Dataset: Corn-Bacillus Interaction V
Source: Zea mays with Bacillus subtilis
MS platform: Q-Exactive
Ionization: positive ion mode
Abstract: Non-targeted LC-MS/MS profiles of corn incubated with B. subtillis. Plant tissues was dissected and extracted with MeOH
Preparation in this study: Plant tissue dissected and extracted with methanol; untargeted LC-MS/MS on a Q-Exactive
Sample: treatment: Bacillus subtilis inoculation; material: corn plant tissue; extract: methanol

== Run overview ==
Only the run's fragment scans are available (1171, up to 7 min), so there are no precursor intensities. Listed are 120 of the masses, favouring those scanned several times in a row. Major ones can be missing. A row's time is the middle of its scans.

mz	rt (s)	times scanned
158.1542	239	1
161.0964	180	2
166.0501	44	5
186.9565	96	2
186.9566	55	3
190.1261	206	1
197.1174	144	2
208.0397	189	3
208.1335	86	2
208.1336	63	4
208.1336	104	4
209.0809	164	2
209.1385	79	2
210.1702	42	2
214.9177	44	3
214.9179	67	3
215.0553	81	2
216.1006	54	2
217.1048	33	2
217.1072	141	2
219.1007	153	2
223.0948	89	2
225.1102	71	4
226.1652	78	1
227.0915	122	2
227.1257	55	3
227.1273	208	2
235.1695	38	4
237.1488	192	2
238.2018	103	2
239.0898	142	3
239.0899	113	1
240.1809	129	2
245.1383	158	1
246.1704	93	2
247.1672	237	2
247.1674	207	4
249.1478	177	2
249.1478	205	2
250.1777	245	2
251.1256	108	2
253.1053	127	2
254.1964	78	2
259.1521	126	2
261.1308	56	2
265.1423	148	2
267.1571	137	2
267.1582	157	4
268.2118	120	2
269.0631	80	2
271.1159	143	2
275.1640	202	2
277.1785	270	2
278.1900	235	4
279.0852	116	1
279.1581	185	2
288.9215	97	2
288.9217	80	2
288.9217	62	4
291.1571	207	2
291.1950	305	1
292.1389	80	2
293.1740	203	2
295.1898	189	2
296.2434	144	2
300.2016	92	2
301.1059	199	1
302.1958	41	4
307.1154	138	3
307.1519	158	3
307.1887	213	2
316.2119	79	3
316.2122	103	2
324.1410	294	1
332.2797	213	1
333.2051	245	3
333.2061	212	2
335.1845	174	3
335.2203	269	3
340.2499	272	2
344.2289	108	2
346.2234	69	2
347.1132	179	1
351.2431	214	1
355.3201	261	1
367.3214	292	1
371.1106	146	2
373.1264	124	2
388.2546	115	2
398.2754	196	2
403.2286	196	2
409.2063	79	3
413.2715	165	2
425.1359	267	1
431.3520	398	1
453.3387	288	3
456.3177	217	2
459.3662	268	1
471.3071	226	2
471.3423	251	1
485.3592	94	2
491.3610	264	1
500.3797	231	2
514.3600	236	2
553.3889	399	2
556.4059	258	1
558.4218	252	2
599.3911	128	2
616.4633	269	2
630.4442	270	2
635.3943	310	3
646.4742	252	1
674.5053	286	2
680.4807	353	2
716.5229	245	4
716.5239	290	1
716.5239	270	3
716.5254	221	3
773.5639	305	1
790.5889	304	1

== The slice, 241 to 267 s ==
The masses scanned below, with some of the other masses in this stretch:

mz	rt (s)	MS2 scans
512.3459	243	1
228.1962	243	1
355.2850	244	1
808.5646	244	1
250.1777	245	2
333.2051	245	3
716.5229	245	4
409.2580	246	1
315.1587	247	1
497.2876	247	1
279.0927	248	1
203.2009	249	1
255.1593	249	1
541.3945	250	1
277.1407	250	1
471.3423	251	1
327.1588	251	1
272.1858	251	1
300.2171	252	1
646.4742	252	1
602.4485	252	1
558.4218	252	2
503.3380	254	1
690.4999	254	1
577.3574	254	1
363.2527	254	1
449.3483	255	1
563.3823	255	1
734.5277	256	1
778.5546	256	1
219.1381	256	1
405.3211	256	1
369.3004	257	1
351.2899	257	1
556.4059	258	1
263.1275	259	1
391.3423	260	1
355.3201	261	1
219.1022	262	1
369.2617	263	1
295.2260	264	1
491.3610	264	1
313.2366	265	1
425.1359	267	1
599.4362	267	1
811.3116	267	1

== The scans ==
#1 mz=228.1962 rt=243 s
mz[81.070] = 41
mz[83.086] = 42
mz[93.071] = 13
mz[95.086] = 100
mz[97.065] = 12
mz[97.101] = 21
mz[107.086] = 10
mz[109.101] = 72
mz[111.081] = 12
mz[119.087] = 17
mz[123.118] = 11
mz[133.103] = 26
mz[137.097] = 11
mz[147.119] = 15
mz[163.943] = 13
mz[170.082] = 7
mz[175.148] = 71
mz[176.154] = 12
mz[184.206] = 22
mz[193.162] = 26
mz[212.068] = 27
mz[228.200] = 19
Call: The ion is C13H26NO2+.
Fragment ions:
- 184.206 = C12H26N+ (CO2 lost)
- 175.148 = C13H19+ (2 H2O + NH3 lost)
- 111.081 = C7H11O+
- 109.101 = C8H13+
- 107.086 = C8H11+
- 97.101 = C7H13+
- 97.065 = C6H9O+
- 95.086 = C7H11+
- 93.071 = C7H9+
- 83.086 = C6H11+
- 81.070 = C6H9+

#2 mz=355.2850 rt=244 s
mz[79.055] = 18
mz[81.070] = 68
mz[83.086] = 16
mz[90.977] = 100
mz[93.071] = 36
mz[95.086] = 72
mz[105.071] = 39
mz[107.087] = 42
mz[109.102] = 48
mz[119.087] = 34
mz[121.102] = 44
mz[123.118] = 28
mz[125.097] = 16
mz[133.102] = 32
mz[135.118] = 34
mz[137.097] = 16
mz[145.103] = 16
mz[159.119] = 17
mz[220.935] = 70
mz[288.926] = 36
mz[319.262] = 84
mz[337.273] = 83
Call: The ion is C21H39O4+. A better scan would help confirm this.
Fragment ions:
- 337.273 = C21H37O3+ (H2O lost)
- 319.262 = C21H35O2+ (2 H2O lost)
- 137.097 = C9H13O+
- 123.118 = C9H15+
- 121.102 = C9H13+
- 109.102 = C8H13+
- 95.086 = C7H11+
- 93.071 = C7H9+
- 83.086 = C6H11+
- 81.070 = C6H9+
- 79.055 = C6H7+

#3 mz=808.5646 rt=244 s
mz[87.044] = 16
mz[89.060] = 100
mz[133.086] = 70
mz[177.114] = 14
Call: Best ion formula, uncertain: C38H82NO16+. Likely class: Organooxygen compounds.
Fragment ions:
- 177.114 = C11H15NO+•
- 133.086 = C6H13O3+
- 89.060 = C4H9O2+
- 87.044 = C4H7O2+
Structure candidates for C38H78O16 [M+NH4]+, most likely first:
- OCCOCCOCCOCCOCCOCCOCCOCCCCCCCCCCOCCOCCOCCOCCOCCOCCOCCO (in silico) (12%)
- CCCCCCCCOCCOCCOCCOCCOCCOCCOCCOCCOCCOCCOCCOCCOCCOCCOCCO (11%)
- none of these (77%)

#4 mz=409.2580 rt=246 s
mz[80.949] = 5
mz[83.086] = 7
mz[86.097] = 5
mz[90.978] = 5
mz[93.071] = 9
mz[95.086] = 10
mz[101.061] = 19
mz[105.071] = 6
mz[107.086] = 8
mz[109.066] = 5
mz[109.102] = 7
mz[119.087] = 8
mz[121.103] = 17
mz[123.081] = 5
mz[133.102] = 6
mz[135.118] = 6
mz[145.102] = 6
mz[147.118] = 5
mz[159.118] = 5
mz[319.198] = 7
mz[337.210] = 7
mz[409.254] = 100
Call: By mass alone: 123.081 C8H11O+, 109.102 C8H13+, 109.066 C7H9O+, 107.086 C8H11+, 105.071 C8H9+, 95.086 C7H11+, 93.071 C7H9+, 86.097 C5H12N+, 83.086 C6H11+. Formula: undetermined. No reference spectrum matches.

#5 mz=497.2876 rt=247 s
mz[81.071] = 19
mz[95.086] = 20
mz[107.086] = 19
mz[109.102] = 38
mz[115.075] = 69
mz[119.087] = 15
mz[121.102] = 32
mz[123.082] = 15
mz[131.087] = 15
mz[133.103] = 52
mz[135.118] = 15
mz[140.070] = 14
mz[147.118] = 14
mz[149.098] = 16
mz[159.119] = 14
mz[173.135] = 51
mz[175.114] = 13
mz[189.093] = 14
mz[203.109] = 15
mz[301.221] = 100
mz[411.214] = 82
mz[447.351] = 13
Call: Best ion formula, uncertain: C30H41O6+. A better scan would help confirm this.

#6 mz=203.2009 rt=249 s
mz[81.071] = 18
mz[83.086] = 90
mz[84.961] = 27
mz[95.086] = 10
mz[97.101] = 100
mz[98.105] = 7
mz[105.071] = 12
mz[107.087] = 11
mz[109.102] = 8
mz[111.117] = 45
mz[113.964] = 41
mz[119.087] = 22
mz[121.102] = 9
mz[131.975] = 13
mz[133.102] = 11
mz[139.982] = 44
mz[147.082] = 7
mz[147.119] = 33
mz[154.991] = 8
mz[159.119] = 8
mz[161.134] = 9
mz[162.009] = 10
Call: Ion C12H27O2+, likely [M+H]+ of C12H26O2; structure open.
Fragment ions:
- 111.117 = C8H15+
- 109.102 = C8H13+
- 97.101 = C7H13+
- 95.086 = C7H11+
- 83.086 = C6H11+
- 81.071 = C6H9+

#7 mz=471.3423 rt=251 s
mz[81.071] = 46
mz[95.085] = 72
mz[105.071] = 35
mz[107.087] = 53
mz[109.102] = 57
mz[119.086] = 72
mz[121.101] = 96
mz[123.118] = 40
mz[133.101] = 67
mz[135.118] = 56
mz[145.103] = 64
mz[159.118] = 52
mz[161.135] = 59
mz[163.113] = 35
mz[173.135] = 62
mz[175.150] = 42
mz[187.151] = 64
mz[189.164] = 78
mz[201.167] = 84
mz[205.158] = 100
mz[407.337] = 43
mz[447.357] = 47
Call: By mass alone: 133.101 C10H13+, 121.101 C9H13+, 119.086 C9H11+, 109.102 C8H13+, 105.071 C8H9+, 95.085 C7H11+, 81.071 C6H9+. Formula: undetermined. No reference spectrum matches.

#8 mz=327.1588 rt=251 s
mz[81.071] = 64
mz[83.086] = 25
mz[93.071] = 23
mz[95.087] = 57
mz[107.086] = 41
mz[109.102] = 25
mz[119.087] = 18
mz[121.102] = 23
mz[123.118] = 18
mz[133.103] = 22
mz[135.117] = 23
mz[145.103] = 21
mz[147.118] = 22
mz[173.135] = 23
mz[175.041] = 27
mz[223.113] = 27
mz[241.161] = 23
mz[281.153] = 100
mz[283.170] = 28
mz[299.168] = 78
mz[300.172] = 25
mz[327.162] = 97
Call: Best ion formula, uncertain: C20H23O4+.
Fragment ions:
- 327.162 = precursor
- 283.170 = C19H23O2+ (CO2 lost)
- 281.153 = C19H21O2+ (CH2O2 lost)
- 135.117 = C10H15+
- 121.102 = C9H13+
- 109.102 = C8H13+
- 107.086 = C8H11+
- 95.087 = C7H11+
- 93.071 = C7H9+
- 83.086 = C6H11+
- 81.071 = C6H9+

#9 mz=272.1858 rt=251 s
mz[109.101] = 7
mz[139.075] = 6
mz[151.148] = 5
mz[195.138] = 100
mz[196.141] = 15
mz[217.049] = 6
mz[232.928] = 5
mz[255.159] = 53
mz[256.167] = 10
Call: Ion C14H26NO4+, likely [M+NH4]+ of C14H22O4; structure open.
Fragment ions:
- 255.159 = C14H23O4+ (NH3 lost)
- 195.138 = C12H19O2+ (C2H7NO2 lost)
- 151.148 = C11H19+
- 139.075 = C8H11O2+
- 109.101 = C8H13+
Structure candidates for C14H22O4 [M+NH4]+, most likely first:
- CCC1(C(C)C)OC(=O)C(=C(C)OC(C)=O)C1C (17%)
- CC(C)(C)CC(C)(C)C1=CC(=O)OC1CC(=O)O (6%)
- CCC1(CC)OC(=O)C(=C(C)OC(C)=O)C1(C)C (5%)
- none of these (72%)

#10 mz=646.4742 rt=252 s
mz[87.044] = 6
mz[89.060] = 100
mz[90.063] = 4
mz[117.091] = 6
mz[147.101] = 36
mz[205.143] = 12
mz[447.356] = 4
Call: Ion C31H68NO12+, likely [M+NH4]+ of C31H64O12; structure open.
Fragment ions:
- 205.143 = C10H21O4+
- 147.101 = C7H15O3+
- 117.091 = C6H13O2+
- 89.060 = C4H9O2+
- 87.044 = C4H7O2+
Structure candidates for C31H64O12 [M+NH4]+, most likely first:
- CC(CO)OCC(C)OCC(C)OCC(C)OCC(C)OCC(C)OCC(C)OCC(C)OCC(C)OCCOCCO (in silico) (13%)
- COCC(O)COC(C)COC(C)COC(C)COC(C)COC(C)COC(C)COC(C)COC(C)COC(C)CO (6%)
- CC(O)COC(C)COC(C)COC(C)COC(C)COC(C)COC(C)COC(C)COC(C)COCCOCCO (in silico) (3%)
- none of these (78%)

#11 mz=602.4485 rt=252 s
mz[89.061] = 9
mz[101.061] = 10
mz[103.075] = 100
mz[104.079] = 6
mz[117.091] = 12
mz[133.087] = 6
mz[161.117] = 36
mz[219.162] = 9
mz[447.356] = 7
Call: Ion C29H64NO11+, likely [M+NH4]+ of C29H60O11; structure open. Likely class: Organooxygen compounds.
Fragment ions:
- 161.117 = C8H17O3+
- 133.087 = C6H13O3+
- 117.091 = C6H13O2+
- 103.075 = C5H11O2+
- 89.061 = C4H9O2+
Structure candidates for C29H60O11 [M+NH4]+, most likely first:
- CC(O)COC(C)COC(C)COC(C)COC(C)COC(C)COC(C)COC(C)COC(C)COCCO (in silico) (12%)
- CCOCC(O)COC(C)COC(C)COC(C)COC(C)COC(C)COC(C)COC(C)COC(C)CO (5%)
- CC(CO)OCC(C)OCC(C)OCC(C)OCC(C)OCC(C)OCC(C)OCC(C)OCC(C)OCCO (in silico) (4%)
- none of these (79%)

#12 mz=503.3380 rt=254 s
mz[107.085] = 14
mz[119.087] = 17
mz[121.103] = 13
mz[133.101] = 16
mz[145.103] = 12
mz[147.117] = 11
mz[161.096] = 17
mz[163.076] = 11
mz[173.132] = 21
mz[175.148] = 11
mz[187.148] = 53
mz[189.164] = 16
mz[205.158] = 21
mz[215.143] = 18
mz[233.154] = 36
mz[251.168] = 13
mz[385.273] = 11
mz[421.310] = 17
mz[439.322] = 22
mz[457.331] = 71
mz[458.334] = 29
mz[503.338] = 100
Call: Ion C30H47O6+, likely [M+H]+ of C30H46O6; structure open.
Fragment ions:
- 503.338 = precursor
- 457.331 = C29H45O4+ (CH2O2 lost)
- 439.322 = C29H43O3+ (CH2O2 + H2O lost)
- 421.310 = C29H41O2+
- 385.273 = C25H37O3+
- 233.154 = C15H21O2+
- 215.143 = C15H19O+
- 205.158 = C14H21O+
- 189.164 = C14H21+
- 187.148 = C14H19+
- 175.148 = C13H19+
- 173.132 = C13H17+
- 163.076 = C10H11O2+
- 161.096 = C11H13O+
- 147.117 = C11H15+
- 133.101 = C10H13+
- 107.085 = C8H11+

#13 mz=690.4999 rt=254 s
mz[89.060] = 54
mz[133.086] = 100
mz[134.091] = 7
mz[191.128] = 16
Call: Ion C33H72NO13+, likely [M+NH4]+ of C33H68O13; structure open.
Fragment ions:
- 191.128 = C9H19O4+
- 133.086 = C6H13O3+
- 89.060 = C4H9O2+

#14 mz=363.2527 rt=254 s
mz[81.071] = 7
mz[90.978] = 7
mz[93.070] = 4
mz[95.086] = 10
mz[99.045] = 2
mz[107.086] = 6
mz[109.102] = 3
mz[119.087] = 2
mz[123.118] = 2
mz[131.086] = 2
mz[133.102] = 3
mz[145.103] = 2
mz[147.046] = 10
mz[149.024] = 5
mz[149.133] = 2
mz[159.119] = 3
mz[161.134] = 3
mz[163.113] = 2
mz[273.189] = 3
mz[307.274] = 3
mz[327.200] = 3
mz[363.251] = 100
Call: The ion is C22H35O4+. A better scan would help confirm this.
Fragment ions:
- 363.251 = precursor
- 163.113 = C11H15O+
- 149.133 = C11H17+
- 149.024 = C8H5O3+
- 133.102 = C10H13+
- 131.086 = C10H11+
- 123.118 = C9H15+
- 119.087 = C9H11+
- 109.102 = C8H13+
- 107.086 = C8H11+
- 99.045 = C5H7O2+
- 95.086 = C7H11+
- 93.070 = C7H9+
- 81.071 = C6H9+

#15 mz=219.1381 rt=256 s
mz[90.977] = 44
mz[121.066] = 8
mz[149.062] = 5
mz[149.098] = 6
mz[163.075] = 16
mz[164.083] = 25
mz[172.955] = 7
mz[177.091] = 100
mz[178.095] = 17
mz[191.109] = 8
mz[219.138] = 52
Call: The ion is C14H19O2+.
Fragment ions:
- 219.138 = precursor
- 177.091 = C11H13O2+ (C3H6 lost)
- 164.083 = C10H12O2+•
- 163.075 = C10H11O2+ (C4H8 lost)

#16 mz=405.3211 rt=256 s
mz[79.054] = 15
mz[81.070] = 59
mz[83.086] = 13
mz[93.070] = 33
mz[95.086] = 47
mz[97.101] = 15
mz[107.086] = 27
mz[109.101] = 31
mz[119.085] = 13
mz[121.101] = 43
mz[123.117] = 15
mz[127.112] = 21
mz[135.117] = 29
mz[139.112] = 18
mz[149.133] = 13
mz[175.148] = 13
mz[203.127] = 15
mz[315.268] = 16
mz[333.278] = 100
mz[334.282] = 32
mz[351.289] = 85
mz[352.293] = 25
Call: Ion C22H45O6+, likely [M+H]+ of C22H44O6; structure open.
Fragment ions:
- 351.289 = C22H39O3+ (3 H2O lost)
- 333.278 = C22H37O2+
- 315.268 = C22H35O+
- 203.127 = C10H19O4+
- 175.148 = C13H19+
- 149.133 = C11H17+
- 139.112 = C9H15O+
- 135.117 = C10H15+
- 127.112 = C8H15O+
- 123.117 = C9H15+
- 121.101 = C9H13+
- 119.085 = C9H11+
- 109.101 = C8H13+
- 107.086 = C8H11+
- 97.101 = C7H13+
- 95.086 = C7H11+
- 93.070 = C7H9+
- 83.086 = C6H11+
- 81.070 = C6H9+
- 79.054 = C6H7+
Structure candidates for C22H44O6 [M+H]+, most likely first:
- CCCCCCCC(O)C(O)CCC(O)C(O)CCCCCCCCC(=O)O (in silico) (7%)
- 3,5,10,14,15-pentahydroxy-12,16-dimethylicosan-2-one, CCCCC(C)C(O)C(O)CC(C)CC(O)CCCCC(O)CC(O)C(C)=O (7%)
- 9,10,12,13-tetrahydroxydocosanoic acid, CCCCCCCCCC(O)C(O)CC(O)C(O)CCCCCCCC(=O)O (7%)
- none of these (79%)

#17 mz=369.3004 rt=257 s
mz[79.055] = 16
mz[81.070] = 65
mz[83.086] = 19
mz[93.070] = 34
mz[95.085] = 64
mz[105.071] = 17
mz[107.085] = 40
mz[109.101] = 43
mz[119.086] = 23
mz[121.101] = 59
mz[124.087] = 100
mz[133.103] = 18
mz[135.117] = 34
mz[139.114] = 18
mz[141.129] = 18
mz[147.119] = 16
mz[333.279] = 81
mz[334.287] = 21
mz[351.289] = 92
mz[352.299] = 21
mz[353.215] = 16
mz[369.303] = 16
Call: Elutes with scan 16, and the two masses fit one molecule, C22H44O6, as [M+H]+ there and [M+H-2H2O]+ here. The ion is then C22H41O4+.
Fragment ions:
- 369.303 = precursor
- 351.289 = C22H39O3+ (H2O lost)
- 334.287 = C22H38O2+•
- 333.279 = C22H37O2+ (2 H2O lost)
- 135.117 = C10H15+
- 121.101 = C9H13+
- 119.086 = C9H11+
- 109.101 = C8H13+
- 107.085 = C8H11+
- 105.071 = C8H9+
- 95.085 = C7H11+
- 93.070 = C7H9+
- 83.086 = C6H11+
- 81.070 = C6H9+
- 79.055 = C6H7+

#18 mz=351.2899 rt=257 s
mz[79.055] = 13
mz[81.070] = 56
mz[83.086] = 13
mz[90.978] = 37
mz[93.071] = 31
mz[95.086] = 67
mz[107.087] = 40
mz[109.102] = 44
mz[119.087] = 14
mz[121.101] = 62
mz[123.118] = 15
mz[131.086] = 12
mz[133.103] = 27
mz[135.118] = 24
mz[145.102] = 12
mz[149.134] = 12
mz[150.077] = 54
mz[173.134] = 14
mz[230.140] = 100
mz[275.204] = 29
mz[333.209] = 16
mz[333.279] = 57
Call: The ion is C22H39O3+. A better scan would help confirm this.

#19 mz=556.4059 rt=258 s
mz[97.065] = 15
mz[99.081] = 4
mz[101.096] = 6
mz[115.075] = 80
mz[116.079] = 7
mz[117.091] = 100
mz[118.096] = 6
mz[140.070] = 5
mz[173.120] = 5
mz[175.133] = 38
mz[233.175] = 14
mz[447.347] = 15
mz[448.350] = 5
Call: Ion C27H58NO10+, likely [M+NH4]+ of C27H54O10; structure open. A better scan would help confirm this.
Fragment ions:
- 233.175 = C12H25O4+
- 175.133 = C9H19O3+
- 117.091 = C6H13O2+
- 115.075 = C6H11O2+
- 101.096 = C6H13O+
- 99.081 = C6H11O+
- 97.065 = C6H9O+

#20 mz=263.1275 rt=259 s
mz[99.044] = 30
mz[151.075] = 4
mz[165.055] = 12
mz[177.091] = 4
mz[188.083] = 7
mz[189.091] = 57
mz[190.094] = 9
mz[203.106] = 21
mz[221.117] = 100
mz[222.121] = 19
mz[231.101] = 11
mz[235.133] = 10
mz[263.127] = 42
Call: The ion is C15H19O4+.
Fragment ions:
- 263.127 = precursor
- 235.133 = C14H19O3+ (CO lost)
- 231.101 = C14H15O3+ (CH4O lost)
- 221.117 = C13H17O3+ (C2H2O lost)
- 203.106 = C13H15O2+ (C2H4O2 lost)
- 189.091 = C12H13O2+ (C3H6O2 lost)
- 177.091 = C11H13O2+ (C4H6O2 lost)
- 165.055 = C9H9O3+ (C6H10O lost)
- 151.075 = C9H11O2+
- 99.044 = C5H7O2+

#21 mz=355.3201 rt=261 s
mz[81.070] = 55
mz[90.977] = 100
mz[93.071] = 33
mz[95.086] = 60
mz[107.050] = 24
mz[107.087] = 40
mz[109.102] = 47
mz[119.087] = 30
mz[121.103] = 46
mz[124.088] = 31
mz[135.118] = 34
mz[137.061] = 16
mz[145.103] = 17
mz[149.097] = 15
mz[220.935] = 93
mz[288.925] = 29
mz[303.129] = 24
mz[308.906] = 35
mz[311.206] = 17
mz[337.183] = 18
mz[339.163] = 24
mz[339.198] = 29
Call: By mass alone: 137.061 C8H9O2+, 107.050 C7H7O+, 95.086 C7H11+, 93.071 C7H9+, 81.070 C6H9+. Formula: undetermined. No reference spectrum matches.

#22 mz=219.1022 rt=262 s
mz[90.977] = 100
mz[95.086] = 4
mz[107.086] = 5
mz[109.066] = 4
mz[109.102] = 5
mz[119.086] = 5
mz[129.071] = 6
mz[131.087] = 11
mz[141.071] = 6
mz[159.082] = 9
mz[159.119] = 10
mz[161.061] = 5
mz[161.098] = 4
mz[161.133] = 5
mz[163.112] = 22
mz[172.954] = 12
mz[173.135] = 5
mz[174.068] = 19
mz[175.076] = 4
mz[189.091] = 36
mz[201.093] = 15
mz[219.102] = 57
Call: The ion is C13H15O3+.

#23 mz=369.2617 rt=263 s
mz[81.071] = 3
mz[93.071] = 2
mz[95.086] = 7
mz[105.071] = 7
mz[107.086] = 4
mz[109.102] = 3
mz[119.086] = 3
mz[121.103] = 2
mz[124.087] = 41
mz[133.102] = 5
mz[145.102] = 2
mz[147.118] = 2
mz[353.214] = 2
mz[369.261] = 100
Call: By mass alone: 133.102 C10H13+, 119.086 C9H11+, 109.102 C8H13+, 107.086 C8H11+, 105.071 C8H9+, 95.086 C7H11+, 81.071 C6H9+. Formula: undetermined. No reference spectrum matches.

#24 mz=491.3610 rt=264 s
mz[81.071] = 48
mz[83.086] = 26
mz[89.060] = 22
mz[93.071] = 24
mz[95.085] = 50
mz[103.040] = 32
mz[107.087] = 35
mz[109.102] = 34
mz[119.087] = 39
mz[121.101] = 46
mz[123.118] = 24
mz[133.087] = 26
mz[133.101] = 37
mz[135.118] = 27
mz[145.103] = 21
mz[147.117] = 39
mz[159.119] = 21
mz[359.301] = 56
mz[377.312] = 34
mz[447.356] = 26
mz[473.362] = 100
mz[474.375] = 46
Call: By mass alone: 147.117 C11H15+, 133.101 C10H13+, 121.101 C9H13+, 109.102 C8H13+, 95.085 C7H11+, 93.071 C7H9+, 89.060 C4H9O2+, 83.086 C6H11+, 81.071 C6H9+. Formula: undetermined. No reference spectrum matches.

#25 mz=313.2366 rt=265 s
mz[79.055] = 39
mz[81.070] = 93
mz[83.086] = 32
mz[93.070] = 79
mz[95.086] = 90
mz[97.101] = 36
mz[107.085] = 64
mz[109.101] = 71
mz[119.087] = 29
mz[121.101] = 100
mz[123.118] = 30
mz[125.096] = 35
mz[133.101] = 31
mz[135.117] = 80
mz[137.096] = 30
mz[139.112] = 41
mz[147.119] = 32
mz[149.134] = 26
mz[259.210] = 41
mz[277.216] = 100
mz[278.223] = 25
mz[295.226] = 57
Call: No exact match. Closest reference: FA 18:2;O3 ([M+H-H2O]+ 311.2217), shifted by +2.0157 (+H2). Ion formula C18H33O4+. Probably two more hydrogens (a reduced form); the site is not known. The scaffold is a hypothesis.
Fragment ions:
- 295.226 = C18H31O3+ (H2O lost)
- 277.216 = C18H29O2+ (2 H2O lost)
- 139.112 = C9H15O+
- 137.096 = C9H13O+
- 135.117 = C10H15+
- 133.101 = C10H13+
- 125.096 = C8H13O+
- 121.101 = C9H13+
- 109.101 = C8H13+
- 107.085 = C8H11+
- 97.101 = C7H13+
- 95.086 = C7H11+
- 93.070 = C7H9+
- 83.086 = C6H11+
- 81.070 = C6H9+
- 79.055 = C6H7+

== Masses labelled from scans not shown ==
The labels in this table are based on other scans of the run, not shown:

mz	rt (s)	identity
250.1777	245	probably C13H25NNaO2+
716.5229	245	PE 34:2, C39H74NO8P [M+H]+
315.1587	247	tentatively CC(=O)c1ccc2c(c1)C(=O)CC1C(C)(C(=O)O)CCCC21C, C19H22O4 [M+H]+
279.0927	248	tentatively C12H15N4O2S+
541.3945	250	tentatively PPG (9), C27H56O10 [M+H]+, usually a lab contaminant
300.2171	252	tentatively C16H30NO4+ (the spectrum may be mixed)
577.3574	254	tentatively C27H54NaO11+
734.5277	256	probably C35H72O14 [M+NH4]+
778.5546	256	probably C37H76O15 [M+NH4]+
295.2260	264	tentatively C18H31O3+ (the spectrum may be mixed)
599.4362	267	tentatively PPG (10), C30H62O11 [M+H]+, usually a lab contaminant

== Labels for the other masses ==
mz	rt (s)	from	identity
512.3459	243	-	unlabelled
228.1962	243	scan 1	C13H26NO2+
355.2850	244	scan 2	probably C21H39O4+
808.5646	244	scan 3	tentatively C38H82NO16+
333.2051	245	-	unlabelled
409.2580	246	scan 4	unlabelled
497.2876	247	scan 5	tentatively C30H41O6+
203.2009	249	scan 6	probably C12H26O2 [M+H]+
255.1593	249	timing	probably [M+H]+ of the molecule that gives 272.1858 (C14H22O4)
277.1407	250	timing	probably [M+Na]+ of the molecule that gives 272.1858 (C14H22O4)
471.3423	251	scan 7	unlabelled
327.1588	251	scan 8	tentatively C20H23O4+
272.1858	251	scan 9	probably C14H22O4 [M+NH4]+
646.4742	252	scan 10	probably C31H64O12 [M+NH4]+
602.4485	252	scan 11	probably C29H60O11 [M+NH4]+
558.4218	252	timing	probably [M+NH4]+ of the molecule that gives 541.3945 (tentatively PPG (9)), usually a lab contaminant
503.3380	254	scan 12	probably C30H46O6 [M+H]+
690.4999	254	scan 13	probably C33H68O13 [M+NH4]+
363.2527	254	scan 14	probably C22H35O4+
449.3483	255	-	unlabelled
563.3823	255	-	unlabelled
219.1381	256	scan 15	C14H19O2+
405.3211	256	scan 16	probably C22H44O6 [M+H]+
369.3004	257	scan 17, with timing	probably [M+H-2H2O]+ of the molecule that gives 405.3211 (C22H44O6)
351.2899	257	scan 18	probably C22H39O3+
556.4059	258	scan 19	probably C27H54O10 [M+NH4]+
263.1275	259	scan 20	C15H19O4+
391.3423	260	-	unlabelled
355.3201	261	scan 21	unlabelled
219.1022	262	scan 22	probably C13H15O3+
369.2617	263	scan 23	unlabelled
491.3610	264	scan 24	unlabelled
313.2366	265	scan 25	C18H33O4+
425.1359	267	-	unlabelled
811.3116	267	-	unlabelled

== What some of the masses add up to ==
- At 250 s, 2 masses probably come from one molecule, tentatively PPG (9) (C27H56O10), usually a lab contaminant: 541.3945 [M+H]+ and 558.4218 [M+NH4]+.
- At 251 s, 3 masses probably come from one molecule, C14H22O4: 272.1858 [M+NH4]+, 255.1593 [M+H]+ and 277.1407 [M+Na]+.
- At 256 s, 2 masses probably come from one molecule, C22H44O6: 405.3211 [M+H]+ and 369.3004 [M+H-2H2O]+.